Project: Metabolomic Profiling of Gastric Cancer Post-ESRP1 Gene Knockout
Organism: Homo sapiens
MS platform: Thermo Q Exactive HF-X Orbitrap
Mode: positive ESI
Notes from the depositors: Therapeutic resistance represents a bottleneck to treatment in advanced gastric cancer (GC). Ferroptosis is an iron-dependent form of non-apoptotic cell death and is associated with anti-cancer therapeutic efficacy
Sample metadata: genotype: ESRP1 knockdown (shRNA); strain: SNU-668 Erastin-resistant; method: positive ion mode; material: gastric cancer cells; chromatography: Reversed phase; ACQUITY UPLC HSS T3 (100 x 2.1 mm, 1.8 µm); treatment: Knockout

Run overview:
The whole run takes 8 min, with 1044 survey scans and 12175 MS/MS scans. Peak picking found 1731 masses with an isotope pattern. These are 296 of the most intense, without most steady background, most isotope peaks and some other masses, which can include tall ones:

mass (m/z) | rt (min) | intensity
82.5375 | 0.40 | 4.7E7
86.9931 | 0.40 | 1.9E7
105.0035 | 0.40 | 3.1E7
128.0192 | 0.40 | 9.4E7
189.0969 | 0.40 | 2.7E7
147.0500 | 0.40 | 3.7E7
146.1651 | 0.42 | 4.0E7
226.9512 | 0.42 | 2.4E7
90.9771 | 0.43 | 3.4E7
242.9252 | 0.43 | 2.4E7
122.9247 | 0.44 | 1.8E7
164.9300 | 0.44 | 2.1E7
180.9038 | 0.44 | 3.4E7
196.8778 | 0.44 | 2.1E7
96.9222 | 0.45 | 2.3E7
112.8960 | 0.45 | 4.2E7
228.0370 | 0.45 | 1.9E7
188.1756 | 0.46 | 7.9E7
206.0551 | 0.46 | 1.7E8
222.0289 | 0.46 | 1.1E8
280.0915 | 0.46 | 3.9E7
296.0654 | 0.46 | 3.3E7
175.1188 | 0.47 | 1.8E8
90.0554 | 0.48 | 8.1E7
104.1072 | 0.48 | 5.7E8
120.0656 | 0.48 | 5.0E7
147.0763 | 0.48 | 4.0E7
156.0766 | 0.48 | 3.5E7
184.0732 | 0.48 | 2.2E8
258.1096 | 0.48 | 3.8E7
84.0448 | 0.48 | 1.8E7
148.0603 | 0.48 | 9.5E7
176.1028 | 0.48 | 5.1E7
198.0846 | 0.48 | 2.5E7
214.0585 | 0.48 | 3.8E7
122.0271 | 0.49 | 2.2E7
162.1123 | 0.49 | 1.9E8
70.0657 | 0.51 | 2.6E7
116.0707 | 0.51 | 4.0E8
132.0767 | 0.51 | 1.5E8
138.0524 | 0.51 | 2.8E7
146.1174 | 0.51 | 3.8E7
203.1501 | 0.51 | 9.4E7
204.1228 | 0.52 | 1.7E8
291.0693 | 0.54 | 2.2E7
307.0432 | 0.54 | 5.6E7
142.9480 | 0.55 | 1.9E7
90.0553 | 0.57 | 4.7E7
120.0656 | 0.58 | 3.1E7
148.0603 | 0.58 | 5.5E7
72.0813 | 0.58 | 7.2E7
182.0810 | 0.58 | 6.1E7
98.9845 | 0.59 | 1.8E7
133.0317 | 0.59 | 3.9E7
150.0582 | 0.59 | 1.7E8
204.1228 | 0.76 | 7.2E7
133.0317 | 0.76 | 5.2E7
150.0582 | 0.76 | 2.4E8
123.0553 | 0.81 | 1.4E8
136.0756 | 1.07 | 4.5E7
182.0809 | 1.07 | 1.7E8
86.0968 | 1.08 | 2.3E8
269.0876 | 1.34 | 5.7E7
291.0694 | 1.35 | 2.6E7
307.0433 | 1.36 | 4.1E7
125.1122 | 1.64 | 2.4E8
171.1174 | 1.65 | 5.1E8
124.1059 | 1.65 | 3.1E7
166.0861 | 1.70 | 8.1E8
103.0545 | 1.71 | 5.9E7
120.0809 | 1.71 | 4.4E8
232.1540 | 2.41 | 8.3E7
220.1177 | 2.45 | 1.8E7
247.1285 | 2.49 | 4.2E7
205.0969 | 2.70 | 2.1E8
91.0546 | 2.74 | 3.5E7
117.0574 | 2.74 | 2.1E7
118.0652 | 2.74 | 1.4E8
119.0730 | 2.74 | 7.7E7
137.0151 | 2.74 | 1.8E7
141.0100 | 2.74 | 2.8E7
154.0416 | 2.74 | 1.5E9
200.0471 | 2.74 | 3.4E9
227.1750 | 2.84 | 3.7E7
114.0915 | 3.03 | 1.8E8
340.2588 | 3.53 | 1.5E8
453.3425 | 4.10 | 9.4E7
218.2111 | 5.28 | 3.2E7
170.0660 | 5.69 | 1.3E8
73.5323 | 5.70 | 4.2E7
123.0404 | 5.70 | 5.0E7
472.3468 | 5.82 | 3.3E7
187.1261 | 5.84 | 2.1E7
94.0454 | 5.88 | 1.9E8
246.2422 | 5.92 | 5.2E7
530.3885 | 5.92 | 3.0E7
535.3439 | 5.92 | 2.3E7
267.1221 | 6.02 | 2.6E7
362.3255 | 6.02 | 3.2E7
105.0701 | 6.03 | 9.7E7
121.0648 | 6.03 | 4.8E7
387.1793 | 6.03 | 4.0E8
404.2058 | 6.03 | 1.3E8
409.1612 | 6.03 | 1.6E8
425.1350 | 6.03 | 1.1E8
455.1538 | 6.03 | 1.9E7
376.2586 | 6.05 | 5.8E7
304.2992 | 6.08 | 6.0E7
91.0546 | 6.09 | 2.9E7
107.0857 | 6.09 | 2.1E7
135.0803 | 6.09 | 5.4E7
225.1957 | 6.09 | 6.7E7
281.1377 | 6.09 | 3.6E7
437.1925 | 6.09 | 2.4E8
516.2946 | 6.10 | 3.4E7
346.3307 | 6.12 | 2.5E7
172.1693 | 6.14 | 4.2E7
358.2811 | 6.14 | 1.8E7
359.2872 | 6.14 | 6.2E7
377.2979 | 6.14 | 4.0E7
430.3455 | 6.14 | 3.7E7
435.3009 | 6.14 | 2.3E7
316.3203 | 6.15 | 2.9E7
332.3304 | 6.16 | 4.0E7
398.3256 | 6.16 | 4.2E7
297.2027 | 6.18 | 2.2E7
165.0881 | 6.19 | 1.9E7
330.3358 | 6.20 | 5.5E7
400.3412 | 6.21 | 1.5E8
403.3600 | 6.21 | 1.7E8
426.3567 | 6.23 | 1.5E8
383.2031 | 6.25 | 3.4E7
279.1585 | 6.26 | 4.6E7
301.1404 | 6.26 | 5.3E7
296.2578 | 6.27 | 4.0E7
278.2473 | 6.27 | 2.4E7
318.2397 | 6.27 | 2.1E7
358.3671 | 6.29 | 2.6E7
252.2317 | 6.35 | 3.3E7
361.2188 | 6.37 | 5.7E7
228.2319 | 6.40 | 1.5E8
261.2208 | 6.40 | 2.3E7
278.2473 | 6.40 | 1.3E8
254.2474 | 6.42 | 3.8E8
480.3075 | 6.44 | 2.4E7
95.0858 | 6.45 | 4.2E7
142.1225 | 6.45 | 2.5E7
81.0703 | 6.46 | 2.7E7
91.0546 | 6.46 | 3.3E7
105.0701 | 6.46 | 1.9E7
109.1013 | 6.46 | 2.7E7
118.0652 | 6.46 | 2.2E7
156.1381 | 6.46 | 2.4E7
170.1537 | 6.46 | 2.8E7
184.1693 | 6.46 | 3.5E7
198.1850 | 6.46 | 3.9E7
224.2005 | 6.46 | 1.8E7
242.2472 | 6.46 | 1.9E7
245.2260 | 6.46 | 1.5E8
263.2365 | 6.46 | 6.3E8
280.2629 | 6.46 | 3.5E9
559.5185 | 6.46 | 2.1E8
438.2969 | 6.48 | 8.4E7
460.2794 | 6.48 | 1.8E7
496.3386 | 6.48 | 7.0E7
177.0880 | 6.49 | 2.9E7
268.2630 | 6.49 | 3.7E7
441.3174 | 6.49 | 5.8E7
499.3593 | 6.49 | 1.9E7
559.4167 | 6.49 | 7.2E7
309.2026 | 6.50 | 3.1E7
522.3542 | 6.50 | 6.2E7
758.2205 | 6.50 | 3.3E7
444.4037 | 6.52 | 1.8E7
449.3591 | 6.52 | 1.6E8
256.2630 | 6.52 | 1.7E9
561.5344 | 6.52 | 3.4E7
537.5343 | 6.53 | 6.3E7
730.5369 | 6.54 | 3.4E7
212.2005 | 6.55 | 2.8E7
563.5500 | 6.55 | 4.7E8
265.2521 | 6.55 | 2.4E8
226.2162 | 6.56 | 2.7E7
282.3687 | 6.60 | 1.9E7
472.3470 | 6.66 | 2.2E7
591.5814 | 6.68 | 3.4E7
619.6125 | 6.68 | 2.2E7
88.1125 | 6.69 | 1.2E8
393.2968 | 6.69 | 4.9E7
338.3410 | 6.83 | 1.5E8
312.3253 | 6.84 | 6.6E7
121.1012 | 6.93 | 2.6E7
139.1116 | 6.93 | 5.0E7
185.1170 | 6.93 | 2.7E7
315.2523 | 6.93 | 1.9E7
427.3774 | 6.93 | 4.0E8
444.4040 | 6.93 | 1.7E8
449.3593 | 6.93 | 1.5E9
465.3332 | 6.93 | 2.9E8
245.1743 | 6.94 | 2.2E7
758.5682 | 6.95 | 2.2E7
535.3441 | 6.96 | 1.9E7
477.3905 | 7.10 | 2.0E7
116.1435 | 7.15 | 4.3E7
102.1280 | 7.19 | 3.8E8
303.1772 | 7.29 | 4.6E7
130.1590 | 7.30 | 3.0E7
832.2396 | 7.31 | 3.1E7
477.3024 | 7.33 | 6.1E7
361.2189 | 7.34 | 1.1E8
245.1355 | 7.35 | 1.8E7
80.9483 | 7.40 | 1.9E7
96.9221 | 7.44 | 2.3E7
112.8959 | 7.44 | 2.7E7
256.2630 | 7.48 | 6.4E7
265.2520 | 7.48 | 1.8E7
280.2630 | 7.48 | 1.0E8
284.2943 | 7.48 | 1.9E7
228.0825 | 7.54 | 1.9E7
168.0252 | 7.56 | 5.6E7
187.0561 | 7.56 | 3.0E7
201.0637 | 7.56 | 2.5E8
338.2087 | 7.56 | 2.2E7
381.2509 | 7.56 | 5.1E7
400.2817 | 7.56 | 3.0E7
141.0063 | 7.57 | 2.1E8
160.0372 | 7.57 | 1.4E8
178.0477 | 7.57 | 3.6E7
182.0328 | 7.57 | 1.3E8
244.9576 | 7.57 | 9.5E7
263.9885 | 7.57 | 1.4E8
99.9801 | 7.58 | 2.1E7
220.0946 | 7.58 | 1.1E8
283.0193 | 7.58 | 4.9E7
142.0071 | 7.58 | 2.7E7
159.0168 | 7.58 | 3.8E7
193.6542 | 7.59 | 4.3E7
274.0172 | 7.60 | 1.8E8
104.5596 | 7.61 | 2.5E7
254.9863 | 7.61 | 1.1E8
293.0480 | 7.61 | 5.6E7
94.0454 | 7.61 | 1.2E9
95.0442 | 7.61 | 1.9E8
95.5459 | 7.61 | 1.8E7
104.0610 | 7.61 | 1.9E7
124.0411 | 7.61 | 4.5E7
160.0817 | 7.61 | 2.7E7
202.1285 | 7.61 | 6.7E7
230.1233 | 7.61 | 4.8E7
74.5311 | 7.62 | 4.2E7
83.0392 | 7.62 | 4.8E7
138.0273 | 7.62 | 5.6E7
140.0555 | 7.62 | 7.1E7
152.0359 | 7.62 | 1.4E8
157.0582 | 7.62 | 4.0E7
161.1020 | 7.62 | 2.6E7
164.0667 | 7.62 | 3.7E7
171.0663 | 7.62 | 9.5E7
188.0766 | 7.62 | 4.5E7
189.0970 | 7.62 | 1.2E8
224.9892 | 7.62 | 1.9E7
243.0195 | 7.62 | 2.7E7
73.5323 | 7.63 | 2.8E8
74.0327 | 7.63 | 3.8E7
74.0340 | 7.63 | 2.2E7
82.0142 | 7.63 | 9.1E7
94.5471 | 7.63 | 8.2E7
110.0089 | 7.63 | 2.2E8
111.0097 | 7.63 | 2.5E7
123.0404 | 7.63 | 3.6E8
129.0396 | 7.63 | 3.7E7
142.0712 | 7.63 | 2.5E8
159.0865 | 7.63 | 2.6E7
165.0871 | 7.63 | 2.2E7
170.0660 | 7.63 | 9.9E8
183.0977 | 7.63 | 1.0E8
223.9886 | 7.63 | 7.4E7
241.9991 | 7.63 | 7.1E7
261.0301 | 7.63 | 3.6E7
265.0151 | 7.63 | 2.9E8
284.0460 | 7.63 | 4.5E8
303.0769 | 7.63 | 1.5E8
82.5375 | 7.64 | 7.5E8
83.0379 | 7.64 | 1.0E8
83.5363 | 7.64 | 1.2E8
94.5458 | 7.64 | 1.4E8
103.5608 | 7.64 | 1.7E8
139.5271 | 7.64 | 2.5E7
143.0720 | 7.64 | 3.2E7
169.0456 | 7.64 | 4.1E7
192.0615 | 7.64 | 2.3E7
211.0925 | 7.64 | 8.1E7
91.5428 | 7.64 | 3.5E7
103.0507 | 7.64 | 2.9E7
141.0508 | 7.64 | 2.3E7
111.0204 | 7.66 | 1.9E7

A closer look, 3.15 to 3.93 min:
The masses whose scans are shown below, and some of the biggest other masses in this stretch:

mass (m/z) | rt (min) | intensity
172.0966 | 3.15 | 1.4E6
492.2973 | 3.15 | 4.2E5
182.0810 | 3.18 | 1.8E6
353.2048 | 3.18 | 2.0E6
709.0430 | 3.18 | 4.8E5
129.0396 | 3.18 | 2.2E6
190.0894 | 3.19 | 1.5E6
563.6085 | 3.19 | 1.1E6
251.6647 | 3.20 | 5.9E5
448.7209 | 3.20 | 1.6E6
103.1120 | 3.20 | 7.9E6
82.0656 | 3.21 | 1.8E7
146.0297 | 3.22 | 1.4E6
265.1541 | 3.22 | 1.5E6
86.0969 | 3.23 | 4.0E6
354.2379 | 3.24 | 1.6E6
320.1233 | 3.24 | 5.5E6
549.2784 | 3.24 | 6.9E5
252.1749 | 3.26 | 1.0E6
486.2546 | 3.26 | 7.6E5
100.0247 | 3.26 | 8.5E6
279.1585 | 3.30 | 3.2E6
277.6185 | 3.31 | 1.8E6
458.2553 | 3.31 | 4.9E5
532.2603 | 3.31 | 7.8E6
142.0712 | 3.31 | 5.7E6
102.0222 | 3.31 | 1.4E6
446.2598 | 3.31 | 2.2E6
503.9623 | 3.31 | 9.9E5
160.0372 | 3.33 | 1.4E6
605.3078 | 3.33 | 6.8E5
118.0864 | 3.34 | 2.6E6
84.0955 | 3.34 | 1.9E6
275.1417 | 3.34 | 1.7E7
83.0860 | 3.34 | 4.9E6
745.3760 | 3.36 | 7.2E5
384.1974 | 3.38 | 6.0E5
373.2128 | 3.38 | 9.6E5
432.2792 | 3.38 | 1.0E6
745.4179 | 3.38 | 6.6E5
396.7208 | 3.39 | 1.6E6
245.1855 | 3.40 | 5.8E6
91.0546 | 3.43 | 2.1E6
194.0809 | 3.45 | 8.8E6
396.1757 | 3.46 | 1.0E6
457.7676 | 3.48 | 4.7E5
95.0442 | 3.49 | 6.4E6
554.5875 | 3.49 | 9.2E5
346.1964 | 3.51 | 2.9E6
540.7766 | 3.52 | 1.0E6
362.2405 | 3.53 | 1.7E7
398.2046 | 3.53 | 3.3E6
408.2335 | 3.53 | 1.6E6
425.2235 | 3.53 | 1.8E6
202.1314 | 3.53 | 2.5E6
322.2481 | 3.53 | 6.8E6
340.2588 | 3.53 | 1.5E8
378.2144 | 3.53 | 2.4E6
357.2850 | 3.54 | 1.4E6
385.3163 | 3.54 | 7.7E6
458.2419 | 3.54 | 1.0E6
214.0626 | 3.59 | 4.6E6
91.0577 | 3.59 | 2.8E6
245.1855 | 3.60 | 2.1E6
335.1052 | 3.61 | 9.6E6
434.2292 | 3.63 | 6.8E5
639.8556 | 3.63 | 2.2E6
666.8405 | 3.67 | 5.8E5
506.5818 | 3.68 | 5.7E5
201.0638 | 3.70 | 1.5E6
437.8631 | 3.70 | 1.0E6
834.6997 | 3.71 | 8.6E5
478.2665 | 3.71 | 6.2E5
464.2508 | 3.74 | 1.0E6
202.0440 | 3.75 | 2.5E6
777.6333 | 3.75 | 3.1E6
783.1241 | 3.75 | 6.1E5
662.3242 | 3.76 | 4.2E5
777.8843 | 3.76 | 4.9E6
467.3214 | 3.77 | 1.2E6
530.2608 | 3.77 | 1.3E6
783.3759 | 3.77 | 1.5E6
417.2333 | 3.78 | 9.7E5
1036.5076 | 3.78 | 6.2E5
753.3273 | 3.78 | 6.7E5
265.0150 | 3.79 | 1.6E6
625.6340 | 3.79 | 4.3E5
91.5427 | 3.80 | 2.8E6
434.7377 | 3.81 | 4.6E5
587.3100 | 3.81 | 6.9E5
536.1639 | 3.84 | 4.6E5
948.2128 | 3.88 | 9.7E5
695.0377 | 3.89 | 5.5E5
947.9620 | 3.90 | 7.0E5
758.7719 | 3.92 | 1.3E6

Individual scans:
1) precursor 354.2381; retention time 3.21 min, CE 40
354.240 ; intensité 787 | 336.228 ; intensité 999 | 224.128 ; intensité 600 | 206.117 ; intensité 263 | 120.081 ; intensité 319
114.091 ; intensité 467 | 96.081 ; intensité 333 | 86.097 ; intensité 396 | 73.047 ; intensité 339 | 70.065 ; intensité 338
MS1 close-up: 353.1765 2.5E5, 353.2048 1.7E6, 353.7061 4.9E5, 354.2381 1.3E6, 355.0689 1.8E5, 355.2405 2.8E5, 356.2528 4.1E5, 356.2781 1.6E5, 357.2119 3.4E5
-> Ion formula probably C18H32N3O4+. Estimated probability 0.54.
Fragment ions: 354.240 = C18H32N3O4+ precursor; 336.228 = C18H30N3O3+ (H2O lost); 224.128 = C12H18NO3+; 206.117 = C12H16NO2+; 120.081 = C8H10N+; 114.091 = C6H12NO+; 96.081 = C6H10N+; 86.097 = C5H12N+; 70.065 = C4H8N+

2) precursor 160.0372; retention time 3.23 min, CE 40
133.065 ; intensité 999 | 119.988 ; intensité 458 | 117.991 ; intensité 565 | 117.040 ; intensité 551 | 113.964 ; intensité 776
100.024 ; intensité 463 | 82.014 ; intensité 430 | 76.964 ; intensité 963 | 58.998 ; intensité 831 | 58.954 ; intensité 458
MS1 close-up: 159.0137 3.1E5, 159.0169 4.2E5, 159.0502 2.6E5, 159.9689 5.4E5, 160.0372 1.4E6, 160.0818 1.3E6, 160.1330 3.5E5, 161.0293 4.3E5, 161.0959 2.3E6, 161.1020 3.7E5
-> Neutral losses: C3H6 to 117.991. No formula scored well. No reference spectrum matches. The spectrum may be mixed.

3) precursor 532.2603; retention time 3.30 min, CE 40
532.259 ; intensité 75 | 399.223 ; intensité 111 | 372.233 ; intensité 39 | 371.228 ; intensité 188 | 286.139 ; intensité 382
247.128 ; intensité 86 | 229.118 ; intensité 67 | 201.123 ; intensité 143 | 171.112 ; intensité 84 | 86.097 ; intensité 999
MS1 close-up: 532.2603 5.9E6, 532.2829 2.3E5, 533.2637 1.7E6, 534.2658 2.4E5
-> Likely formula C22H37N5O10 ([M+H]+, ion C22H38N5O10+). Estimated probability 0.99.
Fragment ions: 532.259 = C22H38N5O10+ precursor; 286.139 = C12H20N3O5+; 229.118 = C10H17N2O4+; 201.123 = C9H17N2O3+; 171.112 = C8H15N2O2+; 86.097 = C5H12N+

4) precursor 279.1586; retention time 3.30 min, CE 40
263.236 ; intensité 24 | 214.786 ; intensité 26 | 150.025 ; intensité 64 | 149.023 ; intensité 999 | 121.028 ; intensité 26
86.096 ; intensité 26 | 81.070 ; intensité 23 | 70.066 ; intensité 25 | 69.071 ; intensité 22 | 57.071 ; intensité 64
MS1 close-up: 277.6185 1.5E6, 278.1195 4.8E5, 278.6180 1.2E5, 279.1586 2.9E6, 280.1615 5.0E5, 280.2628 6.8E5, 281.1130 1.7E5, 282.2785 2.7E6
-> [M+H]+ of C16H22O4; a weak lead is Dibutyl phthalate, CCCCOC(=O)c1ccccc1C(=O)OCCCC or something close to it. Estimated probability 0.56. Likely class: Benzene and substituted derivatives.
Fragment ions: 149.023 = C8H5O3+; 57.071 = C4H9+

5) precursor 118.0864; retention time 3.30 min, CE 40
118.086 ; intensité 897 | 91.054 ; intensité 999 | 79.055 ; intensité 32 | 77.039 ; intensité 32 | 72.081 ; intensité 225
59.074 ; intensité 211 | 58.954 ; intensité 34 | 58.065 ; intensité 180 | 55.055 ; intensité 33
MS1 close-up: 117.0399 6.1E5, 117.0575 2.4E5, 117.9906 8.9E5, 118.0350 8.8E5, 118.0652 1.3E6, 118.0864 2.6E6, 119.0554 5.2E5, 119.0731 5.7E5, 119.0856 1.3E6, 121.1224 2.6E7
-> Ion formula C5H12NO2+; adduct and structure open. The spectrum may be mixed.

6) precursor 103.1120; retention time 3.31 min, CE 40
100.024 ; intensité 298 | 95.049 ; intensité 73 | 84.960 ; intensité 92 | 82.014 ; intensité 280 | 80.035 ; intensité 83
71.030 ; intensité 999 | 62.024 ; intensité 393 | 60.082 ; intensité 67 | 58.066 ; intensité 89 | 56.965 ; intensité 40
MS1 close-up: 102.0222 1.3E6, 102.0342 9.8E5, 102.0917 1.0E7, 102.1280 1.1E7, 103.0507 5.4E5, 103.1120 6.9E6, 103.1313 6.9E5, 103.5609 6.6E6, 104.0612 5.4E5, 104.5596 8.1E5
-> By mass alone: 58.066 C3H8N+. No formula scored well. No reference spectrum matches. The spectrum may be mixed.

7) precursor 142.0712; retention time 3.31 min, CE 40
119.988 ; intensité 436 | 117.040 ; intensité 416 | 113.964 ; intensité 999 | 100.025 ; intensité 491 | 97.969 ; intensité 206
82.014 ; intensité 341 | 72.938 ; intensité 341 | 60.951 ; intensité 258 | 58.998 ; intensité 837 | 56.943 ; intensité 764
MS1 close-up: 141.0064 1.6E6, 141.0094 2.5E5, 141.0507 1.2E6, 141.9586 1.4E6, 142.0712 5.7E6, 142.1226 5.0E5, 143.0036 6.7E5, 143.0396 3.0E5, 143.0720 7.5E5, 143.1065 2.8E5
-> Neutral losses: C3H6 to 100.025. No formula scored well. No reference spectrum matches.

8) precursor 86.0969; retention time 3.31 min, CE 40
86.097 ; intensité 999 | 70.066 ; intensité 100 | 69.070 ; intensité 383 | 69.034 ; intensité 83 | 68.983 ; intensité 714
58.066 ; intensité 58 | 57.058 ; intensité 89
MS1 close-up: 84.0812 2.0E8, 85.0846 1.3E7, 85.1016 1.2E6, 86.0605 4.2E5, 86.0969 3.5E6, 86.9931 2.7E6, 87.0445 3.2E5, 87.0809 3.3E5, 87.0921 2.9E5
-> Likely formula C5H11N ([M+H]+, ion C5H12N+).

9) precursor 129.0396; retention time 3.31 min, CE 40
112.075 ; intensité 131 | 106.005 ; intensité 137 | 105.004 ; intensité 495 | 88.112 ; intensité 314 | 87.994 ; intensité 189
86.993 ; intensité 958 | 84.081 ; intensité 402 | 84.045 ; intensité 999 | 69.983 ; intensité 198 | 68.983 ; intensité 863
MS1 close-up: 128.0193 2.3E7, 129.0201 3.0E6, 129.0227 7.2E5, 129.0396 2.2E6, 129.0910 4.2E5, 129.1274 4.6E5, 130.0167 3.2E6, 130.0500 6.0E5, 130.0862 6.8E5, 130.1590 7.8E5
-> Reads as magnesium adduct ion (MgC4H9O3+). Estimated probability 0.75. The spectrum may be mixed.

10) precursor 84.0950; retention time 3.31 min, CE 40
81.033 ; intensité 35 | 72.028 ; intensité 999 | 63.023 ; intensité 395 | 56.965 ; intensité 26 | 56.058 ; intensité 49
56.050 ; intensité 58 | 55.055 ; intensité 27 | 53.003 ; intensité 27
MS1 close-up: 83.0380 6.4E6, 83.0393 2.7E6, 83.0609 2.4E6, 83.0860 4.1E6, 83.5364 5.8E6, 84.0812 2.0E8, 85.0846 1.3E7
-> No formula scored well. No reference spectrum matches. The spectrum may be mixed.

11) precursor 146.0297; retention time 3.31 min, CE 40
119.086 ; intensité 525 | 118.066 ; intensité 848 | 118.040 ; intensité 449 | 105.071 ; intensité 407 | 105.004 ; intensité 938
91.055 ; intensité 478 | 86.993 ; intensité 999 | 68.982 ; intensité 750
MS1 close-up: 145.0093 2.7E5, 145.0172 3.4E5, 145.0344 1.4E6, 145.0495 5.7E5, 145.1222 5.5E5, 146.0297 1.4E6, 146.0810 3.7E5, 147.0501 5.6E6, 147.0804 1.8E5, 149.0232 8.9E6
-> Reads as magnesium adduct ion (MgC3H8NO4+). Estimated probability 0.61.

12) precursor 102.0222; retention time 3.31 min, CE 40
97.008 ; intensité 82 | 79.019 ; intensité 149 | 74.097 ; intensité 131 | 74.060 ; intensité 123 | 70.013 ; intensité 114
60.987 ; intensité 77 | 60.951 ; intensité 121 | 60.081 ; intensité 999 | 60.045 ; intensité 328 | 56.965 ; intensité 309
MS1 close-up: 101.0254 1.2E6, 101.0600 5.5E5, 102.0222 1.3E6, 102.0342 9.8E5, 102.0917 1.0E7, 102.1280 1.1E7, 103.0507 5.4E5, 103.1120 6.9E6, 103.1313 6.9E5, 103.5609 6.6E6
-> Neutral losses: C2H7N to 56.965. No formula scored well. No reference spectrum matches. The spectrum may be mixed.

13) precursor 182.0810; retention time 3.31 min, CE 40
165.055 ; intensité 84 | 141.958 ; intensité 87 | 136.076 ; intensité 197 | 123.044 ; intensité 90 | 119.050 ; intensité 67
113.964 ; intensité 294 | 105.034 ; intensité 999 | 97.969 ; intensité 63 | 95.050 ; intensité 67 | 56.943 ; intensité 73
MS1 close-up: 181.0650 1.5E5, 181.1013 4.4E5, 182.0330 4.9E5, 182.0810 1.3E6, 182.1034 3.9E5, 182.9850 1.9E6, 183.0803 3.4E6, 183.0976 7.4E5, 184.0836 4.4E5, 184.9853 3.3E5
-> Likely formula C9H11NO3 ([M+H]+, ion C9H12NO3+). Estimated probability 0.84.
Fragment ions: 165.055 = C9H9O3+ (NH3 lost); 136.076 = C8H10NO+ (CH2O2 lost); 123.044 = C7H7O2+ (C2H5NO lost); 119.050 = C8H7O+ (CH5NO2 lost); 105.034 = C7H5O+ (C2H7NO2 lost); 95.050 = C6H7O+ (C3H5NO2 lost)

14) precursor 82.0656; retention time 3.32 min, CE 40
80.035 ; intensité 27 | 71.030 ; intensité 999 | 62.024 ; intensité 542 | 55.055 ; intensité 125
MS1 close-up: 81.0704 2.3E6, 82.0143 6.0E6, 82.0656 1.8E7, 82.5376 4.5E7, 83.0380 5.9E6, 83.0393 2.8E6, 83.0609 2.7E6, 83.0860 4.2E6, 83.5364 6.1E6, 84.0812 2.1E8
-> By mass alone: 55.055 C4H7+. No formula scored well. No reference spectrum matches. The spectrum may be mixed.

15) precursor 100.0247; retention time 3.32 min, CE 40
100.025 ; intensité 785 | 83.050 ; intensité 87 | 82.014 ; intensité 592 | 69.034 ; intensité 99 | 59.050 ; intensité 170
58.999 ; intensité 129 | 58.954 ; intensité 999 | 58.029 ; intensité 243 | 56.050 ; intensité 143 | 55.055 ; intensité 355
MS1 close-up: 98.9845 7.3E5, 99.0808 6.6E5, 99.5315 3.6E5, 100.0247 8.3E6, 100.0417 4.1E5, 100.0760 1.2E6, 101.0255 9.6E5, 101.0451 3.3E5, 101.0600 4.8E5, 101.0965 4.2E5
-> Neutral losses: H2O to 82.014. No formula scored well. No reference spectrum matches.

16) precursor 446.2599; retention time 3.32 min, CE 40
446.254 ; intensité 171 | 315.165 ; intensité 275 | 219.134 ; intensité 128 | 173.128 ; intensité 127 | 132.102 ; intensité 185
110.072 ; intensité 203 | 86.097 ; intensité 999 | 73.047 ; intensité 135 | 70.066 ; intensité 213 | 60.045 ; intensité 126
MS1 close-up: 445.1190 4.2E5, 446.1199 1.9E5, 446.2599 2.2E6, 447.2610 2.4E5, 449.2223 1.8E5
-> Likely formula C19H35N5O7 ([M+H]+, ion C19H36N5O7+). Estimated probability 0.97. Likely class: Polypeptides.
Fragment ions: 219.134 = C9H19N2O4+; 173.128 = C8H17N2O2+; 132.102 = C6H14NO2+; 110.072 = C5H8N3+; 86.097 = C5H12N+; 70.066 = C4H8N+; 60.045 = C2H6NO+

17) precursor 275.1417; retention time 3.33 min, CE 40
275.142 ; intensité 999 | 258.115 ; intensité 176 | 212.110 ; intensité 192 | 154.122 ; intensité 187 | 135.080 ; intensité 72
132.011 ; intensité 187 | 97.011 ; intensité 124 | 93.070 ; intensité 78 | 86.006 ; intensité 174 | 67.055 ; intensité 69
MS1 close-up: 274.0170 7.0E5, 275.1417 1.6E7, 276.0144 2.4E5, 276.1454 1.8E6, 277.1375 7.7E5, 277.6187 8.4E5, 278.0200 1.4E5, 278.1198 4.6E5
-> Likely formula C12H22N2O3S ([M+H]+, ion C12H23N2O3S+). Estimated probability 0.80. Likely class: Carboxylic acids and derivatives.
Fragment ions: 275.142 = C12H23N2O3S+ precursor; 258.115 = C12H20NO3S+ (NH3 lost); 212.110 = C11H18NOS+ (CH5NO2 lost); 154.122 = C9H16NO+; 135.080 = C9H11O+; 132.011 = C4H6NO2S+; 97.011 = C5H5S+; 93.070 = C7H9+; 86.006 = C3H4NS+; 67.055 = C5H7+
Candidates for C12H22N2O3S [M+H]+, with the chance of each: NC(=O)CCCCCCCC1NC(C(=O)O)CS1 (in silico) (0.13); other (0.87)

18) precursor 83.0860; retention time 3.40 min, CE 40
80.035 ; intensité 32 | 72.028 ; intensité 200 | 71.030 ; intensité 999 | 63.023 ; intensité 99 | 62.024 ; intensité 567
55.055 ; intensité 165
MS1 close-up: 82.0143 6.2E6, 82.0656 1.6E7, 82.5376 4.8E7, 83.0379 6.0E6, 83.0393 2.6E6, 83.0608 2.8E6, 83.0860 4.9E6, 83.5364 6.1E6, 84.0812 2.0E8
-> By mass alone: 55.055 C4H7+. No formula scored well. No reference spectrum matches. The spectrum may be mixed.

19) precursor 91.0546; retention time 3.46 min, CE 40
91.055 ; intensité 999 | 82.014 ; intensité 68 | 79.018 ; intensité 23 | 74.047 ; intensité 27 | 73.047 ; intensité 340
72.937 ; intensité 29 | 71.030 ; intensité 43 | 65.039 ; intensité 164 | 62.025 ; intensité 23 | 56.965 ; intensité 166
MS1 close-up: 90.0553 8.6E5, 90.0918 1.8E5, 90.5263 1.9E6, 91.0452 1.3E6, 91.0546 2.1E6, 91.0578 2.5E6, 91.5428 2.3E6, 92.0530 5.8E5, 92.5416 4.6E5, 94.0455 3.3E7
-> Likely siloxane background ion. Estimated probability 0.95. The spectrum may be mixed.

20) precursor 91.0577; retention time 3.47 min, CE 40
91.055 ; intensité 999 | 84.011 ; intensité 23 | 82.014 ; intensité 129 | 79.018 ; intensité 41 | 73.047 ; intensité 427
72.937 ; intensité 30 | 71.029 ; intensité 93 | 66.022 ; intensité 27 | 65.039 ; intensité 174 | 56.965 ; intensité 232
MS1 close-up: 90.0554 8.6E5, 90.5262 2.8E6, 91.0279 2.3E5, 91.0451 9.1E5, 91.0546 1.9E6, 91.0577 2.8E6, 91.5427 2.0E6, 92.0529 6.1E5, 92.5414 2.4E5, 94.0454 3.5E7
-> Neutral losses: H2O to 73.047. No formula scored well. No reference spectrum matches. The spectrum may be mixed.

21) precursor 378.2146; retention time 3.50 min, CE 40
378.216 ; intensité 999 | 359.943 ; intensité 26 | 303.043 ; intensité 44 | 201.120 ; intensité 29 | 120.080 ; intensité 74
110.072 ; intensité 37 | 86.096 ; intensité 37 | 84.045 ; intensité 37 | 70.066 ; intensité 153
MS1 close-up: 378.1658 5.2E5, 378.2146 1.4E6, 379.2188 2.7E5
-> Likely O=C1CCCCCNC(=O)CCCCCNC(=O)CCCCCN1 (C18H33N3O3, [M+K]+). Estimated probability 0.70. Likely class: Lactams. This ion alone may not settle the call.
Fragment ions: 378.216 = C18H33KN3O3+ precursor; 120.080 = C8H10N+; 110.072 = C5H8N3+; 86.096 = C5H12N+; 84.045 = C4H6NO+; 70.066 = C4H8N+

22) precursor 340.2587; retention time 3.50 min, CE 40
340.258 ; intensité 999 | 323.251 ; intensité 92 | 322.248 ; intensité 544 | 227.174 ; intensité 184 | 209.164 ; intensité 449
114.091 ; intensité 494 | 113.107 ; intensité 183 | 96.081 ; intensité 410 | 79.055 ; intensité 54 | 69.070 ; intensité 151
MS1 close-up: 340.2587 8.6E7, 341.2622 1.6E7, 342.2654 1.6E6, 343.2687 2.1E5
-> Elutes with scan 21, and together they fit one molecule, C18H33N3O3, as [M+K]+ there and [M+H]+ here. That would make the ion C18H34N3O3+.
Fragment ions: 340.258 = C18H34N3O3+ precursor; 209.164 = C12H21N2O+; 114.091 = C6H12NO+; 113.107 = C6H13N2+; 96.081 = C6H10N+; 79.055 = C6H7+; 69.070 = C5H9+

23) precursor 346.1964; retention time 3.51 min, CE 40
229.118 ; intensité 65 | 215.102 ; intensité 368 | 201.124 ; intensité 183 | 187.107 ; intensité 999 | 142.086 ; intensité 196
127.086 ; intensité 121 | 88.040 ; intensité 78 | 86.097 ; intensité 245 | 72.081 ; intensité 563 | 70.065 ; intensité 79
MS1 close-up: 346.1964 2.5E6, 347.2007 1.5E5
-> [M+H]+ of C15H27N3O6; a weak lead is Asp-Val-Leu, CC(C)CC(NC(=O)C(NC(=O)C(N)CC(=O)O)C(C)C)C(=O)O or something close to it. Estimated probability 0.51. Likely class: Polypeptides.
Fragment ions: 229.118 = C10H17N2O4+; 215.102 = C9H15N2O4+; 201.124 = C9H17N2O3+; 187.107 = C8H15N2O3+; 142.086 = C7H12NO2+; 127.086 = C6H11N2O+; 88.040 = C3H6NO2+; 86.097 = C5H12N+; 72.081 = C4H10N+; 70.065 = C4H8N+
Candidates for C15H27N3O6 [M+H]+, with the chance of each: Asp-Val-Leu, CC(C)CC(NC(=O)C(NC(=O)C(N)CC(=O)O)C(C)C)C(=O)O (0.29); Asp-Val-Ile, CCC(C)C(NC(=O)C(NC(=O)C(N)CC(=O)O)C(C)C)C(=O)O (0.12); other (0.59)

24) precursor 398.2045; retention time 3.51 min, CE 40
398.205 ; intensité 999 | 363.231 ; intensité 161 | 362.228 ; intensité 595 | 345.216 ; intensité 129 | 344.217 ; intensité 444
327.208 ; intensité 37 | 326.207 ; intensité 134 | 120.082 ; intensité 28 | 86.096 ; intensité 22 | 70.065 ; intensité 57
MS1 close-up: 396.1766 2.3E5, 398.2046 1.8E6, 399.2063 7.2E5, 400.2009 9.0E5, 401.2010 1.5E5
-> Neutral losses: HCl to 362.228. By mass alone: 70.065 C4H8N+. No formula scored well. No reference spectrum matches.

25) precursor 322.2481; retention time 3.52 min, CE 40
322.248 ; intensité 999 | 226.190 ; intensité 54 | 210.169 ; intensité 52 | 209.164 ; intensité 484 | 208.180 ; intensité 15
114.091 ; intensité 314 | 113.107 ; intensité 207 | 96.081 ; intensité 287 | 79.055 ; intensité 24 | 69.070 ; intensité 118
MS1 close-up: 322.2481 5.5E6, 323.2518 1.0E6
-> Ion formula probably C18H32N3O2+. Estimated probability 0.83.
Fragment ions: 322.248 = C18H32N3O2+ precursor; 209.164 = C12H21N2O+; 114.091 = C6H12NO+; 113.107 = C6H13N2+; 96.081 = C6H10N+; 79.055 = C6H7+; 69.070 = C5H9+

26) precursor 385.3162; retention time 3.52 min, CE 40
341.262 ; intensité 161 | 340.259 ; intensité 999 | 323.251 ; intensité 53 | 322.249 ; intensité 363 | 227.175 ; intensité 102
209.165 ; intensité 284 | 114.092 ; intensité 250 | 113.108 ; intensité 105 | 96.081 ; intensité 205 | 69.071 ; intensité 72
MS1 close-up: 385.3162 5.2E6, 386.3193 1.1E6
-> Neutral losses: C2H7N to 340.259. Candidate ion formulas, none certain: C20H41N4O3+ 0.80. The first would be C20H40N4O3 as [M+H]+. Under C20H41N4O3+: assigned ions: 340.259 C18H34N3O3+, 322.249 C18H32N3O2+, 227.175 C12H23N2O2+, 209.165 C12H21N2O+, 114.092 C6H12NO+, 113.108 C6H13N2+, 96.081 C6H10N+, 69.071 C5H9+. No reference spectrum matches.

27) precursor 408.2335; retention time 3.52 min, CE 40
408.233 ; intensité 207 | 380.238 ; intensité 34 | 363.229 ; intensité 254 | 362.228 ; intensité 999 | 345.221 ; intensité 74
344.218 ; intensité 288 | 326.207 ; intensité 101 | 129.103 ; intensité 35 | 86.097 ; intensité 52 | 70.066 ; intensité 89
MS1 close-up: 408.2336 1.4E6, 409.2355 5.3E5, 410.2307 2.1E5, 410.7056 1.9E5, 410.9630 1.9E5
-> Neutral losses: CH2O2 + H2O to 344.218. By mass alone: 86.097 C5H12N+, 70.066 C4H8N+. Candidate ion formulas, none certain: C17H34N3O8+ 0.27. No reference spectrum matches.

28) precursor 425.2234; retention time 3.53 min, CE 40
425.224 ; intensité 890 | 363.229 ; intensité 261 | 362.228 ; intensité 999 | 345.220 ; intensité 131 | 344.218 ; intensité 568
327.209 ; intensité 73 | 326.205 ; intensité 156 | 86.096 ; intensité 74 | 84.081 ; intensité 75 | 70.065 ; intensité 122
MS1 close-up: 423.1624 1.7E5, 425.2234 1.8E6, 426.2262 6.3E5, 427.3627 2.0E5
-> By mass alone: 86.096 C5H12N+, 84.081 C5H10N+, 70.065 C4H8N+. Candidate ion formulas, none certain: C16H33N4O9+ 0.13. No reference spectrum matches.

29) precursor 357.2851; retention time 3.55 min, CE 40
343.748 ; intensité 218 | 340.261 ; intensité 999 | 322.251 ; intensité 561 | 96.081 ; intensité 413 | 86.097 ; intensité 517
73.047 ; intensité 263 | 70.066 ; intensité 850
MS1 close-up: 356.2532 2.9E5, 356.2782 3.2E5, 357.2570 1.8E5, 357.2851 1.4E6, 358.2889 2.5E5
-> Comes out with scan 21, and together they fit one molecule, C18H33N3O3, as [M+K]+ there and [M+NH4]+ here. That would make the ion C18H37N4O3+.
Fragment ions: 340.261 = C18H34N3O3+ (NH3 lost); 96.081 = C6H10N+; 86.097 = C5H12N+; 70.066 = C4H8N+

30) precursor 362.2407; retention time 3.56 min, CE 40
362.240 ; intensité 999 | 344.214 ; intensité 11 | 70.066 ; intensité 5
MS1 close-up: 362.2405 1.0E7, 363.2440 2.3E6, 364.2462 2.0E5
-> Appears at about the same time as scan 21, and together they fit one molecule, C18H33N3O3, as [M+K]+ there and [M+Na]+ here. So this ion is probably C18H33N3NaO3+.

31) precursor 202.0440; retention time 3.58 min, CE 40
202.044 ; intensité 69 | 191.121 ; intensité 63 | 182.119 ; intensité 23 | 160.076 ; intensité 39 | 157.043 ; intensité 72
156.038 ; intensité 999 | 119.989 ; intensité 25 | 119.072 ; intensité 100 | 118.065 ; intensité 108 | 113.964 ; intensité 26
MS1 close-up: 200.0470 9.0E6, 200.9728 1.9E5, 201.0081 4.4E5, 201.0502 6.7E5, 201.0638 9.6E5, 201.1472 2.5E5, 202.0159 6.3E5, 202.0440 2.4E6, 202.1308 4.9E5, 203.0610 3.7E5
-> Ion formula C9H11ClNO2+; adduct and structure open. The selected precursor is its M+2 isotope peak.

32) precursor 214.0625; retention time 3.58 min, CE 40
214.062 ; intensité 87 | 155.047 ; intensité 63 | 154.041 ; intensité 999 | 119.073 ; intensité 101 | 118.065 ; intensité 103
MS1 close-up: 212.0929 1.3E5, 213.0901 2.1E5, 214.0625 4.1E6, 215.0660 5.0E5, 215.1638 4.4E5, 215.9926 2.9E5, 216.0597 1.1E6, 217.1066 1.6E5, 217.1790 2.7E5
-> Likely formula C10H12ClNO2 ([M+H]+, ion C10H13ClNO2+). Estimated probability 1.00.
Fragment ions: 214.062 = C10H13ClNO2+ precursor; 154.041 = C8H9ClN+ (C2H4O2 lost); 119.073 = C8H9N+•; 118.065 = C8H8N+ (C2H5ClO2 lost)

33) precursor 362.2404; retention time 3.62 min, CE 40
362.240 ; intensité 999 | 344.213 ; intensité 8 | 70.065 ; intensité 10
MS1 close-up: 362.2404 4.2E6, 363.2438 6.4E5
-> Comes out with scan 21, and together they fit one molecule, C18H33N3O3, as [M+K]+ there and [M+Na]+ here. Likely O=C1CCCCCNC(=O)CCCCCNC(=O)CCCCCN1 (C18H33N3O3, [M+Na]+). Estimated probability 0.70. Likely class: Lactams. This ion alone may not settle the call.
Fragment ions: 362.240 = C18H33N3NaO3+ precursor; 70.065 = C4H8N+

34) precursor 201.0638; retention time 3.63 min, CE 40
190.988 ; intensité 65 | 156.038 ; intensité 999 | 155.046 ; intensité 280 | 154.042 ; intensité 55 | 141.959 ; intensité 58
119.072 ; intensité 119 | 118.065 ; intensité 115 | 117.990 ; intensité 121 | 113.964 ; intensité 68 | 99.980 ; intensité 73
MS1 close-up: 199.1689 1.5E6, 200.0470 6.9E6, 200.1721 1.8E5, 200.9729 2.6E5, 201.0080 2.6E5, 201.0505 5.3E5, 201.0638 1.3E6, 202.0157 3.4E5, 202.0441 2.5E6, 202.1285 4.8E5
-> By mass alone: 155.046 C6H7N2O3+, 118.065 C8H8N+. No formula scored well. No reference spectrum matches.

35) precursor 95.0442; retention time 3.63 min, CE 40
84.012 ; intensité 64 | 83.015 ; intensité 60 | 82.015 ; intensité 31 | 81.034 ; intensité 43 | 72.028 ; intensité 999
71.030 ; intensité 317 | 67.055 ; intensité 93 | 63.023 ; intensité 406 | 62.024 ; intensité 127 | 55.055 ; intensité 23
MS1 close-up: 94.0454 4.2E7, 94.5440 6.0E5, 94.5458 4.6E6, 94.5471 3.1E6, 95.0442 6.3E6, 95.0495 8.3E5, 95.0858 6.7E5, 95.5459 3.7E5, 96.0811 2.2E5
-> No formula scored well. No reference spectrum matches. The spectrum may be mixed.

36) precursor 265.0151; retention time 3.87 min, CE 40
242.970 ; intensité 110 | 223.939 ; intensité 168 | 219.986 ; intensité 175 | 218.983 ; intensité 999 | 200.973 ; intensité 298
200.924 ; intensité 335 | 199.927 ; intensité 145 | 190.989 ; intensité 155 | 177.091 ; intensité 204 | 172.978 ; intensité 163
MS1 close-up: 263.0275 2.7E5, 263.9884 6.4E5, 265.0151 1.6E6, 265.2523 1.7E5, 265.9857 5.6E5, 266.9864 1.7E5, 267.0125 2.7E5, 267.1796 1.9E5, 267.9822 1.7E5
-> Likely inorganic or metal-containing ion. Estimated probability 0.80.

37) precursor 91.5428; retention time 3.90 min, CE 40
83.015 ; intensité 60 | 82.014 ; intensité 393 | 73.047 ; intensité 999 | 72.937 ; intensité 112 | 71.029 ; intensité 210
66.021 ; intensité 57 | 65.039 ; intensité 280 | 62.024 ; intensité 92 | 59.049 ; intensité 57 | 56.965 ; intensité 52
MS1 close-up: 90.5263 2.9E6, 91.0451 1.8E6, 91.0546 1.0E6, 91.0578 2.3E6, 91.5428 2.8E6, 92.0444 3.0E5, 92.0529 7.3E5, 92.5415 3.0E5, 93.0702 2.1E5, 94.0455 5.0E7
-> No formula scored well. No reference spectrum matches. The spectrum may be mixed.

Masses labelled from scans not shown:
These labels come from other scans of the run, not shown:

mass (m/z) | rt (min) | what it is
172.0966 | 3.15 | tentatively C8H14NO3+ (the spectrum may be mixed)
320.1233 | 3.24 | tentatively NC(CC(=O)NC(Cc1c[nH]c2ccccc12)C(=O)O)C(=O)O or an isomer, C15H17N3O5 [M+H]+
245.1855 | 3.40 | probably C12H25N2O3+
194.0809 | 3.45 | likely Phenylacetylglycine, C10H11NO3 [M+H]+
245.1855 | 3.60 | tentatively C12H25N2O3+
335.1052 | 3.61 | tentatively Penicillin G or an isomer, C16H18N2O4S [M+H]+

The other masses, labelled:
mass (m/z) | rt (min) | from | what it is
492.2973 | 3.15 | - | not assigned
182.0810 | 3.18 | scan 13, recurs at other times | probably C9H11NO3 [M+H]+ (perhaps background, or a peak's tail)
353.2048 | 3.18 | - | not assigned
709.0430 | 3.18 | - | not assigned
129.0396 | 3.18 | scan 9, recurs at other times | probably a magnesium adduct ion (perhaps background, or a peak's tail)
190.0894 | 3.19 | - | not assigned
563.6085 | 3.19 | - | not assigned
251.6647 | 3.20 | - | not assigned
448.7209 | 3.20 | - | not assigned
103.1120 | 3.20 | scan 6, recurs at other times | not assigned (perhaps background, or a peak's tail)
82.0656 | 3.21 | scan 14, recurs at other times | not assigned (perhaps background, or a peak's tail)
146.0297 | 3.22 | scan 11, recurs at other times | probably a magnesium adduct ion (perhaps background, or a peak's tail)
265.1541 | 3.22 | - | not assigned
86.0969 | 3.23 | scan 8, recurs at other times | probably C5H11N [M+H]+ (perhaps background, or a peak's tail)
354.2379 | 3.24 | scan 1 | tentatively C18H32N3O4+
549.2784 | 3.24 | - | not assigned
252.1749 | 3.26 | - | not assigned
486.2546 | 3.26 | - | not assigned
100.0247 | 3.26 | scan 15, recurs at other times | not assigned (perhaps background, or a peak's tail)
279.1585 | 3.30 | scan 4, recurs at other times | tentatively Dibutyl phthalate or an isomer, C16H22O4 [M+H]+, usually a lab contaminant (perhaps background, or a peak's tail)
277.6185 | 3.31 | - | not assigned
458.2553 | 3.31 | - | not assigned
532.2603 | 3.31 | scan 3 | probably C22H37N5O10 [M+H]+
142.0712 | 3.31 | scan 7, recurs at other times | not assigned (perhaps background, or a peak's tail)
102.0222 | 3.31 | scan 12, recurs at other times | not assigned (perhaps background, or a peak's tail)
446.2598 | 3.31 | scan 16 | probably C19H35N5O7 [M+H]+
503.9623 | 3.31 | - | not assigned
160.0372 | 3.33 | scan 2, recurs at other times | not assigned (perhaps background, or a peak's tail)
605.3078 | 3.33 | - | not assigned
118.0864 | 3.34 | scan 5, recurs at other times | probably C5H12NO2+ (the spectrum may be mixed) (perhaps background, or a peak's tail)
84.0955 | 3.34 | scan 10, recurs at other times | not assigned (perhaps background, or a peak's tail)
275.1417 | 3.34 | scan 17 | probably C12H22N2O3S [M+H]+
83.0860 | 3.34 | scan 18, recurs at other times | not assigned (perhaps background, or a peak's tail)
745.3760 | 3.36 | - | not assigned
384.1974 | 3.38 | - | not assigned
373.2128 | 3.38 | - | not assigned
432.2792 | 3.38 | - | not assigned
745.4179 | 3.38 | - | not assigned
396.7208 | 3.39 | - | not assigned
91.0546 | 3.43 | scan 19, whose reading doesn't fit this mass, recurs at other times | not assigned (perhaps background, or a peak's tail)
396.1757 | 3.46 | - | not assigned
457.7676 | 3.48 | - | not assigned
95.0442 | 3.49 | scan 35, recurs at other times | not assigned (perhaps background, or a peak's tail)
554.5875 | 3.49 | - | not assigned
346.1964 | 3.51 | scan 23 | tentatively Asp-Val-Leu or an isomer, C15H27N3O6 [M+H]+
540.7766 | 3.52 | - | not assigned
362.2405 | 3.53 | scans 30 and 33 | likely O=C1CCCCCNC(=O)CCCCCNC(=O)CCCCCN1, C18H33N3O3 [M+Na]+, usually a lab contaminant
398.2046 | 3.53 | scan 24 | not assigned
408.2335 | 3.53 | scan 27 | not assigned
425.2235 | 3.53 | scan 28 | not assigned
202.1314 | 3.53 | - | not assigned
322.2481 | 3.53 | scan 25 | tentatively C18H32N3O2+
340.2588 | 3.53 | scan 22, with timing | probably [M+H]+ of the molecule that gives 362.2405 (likely O=C1CCCCCNC(=O)CCCCCNC(=O)CCCCCN1), usually a lab contaminant
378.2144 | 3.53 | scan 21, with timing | probably [M+K]+ of the molecule that gives 362.2405 (likely O=C1CCCCCNC(=O)CCCCCNC(=O)CCCCCN1), usually a lab contaminant
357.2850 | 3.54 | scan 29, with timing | probably [M+NH4]+ of the molecule that gives 362.2405 (likely O=C1CCCCCNC(=O)CCCCCNC(=O)CCCCCN1), usually a lab contaminant
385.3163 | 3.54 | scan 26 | not assigned
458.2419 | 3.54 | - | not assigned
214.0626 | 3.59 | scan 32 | probably C10H12ClNO2 [M+H]+
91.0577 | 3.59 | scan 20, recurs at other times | not assigned (perhaps background, or a peak's tail)
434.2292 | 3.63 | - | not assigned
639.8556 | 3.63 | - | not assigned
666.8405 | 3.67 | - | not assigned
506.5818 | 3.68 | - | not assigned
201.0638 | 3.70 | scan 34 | not assigned
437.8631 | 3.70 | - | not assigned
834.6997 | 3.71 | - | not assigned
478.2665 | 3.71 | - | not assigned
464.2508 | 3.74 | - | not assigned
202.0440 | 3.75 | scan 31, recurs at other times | perhaps an isotope peak of C9H11ClNO2+ (perhaps background, or a peak's tail)
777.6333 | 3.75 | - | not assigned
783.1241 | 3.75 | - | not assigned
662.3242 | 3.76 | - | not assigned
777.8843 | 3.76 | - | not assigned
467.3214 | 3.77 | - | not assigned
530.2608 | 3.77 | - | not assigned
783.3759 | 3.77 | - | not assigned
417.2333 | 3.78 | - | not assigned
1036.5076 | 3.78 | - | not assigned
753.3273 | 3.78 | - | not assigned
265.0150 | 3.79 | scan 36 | probably an inorganic or metal-containing ion
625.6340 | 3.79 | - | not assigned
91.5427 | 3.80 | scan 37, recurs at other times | not assigned (perhaps background, or a peak's tail)
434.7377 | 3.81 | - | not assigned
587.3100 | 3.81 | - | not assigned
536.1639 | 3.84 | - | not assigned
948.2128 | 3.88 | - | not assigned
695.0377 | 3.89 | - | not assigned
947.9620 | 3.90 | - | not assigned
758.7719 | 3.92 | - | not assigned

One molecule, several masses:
- At 3.53 min, 4 masses probably come from one molecule, likely O=C1CCCCCNC(=O)CCCCCNC(=O)CCCCCN1 (C18H33N3O3), usually a lab contaminant: 362.2405 [M+Na]+, 340.2588 [M+H]+, 357.2850 [M+NH4]+ and 378.2144 [M+K]+.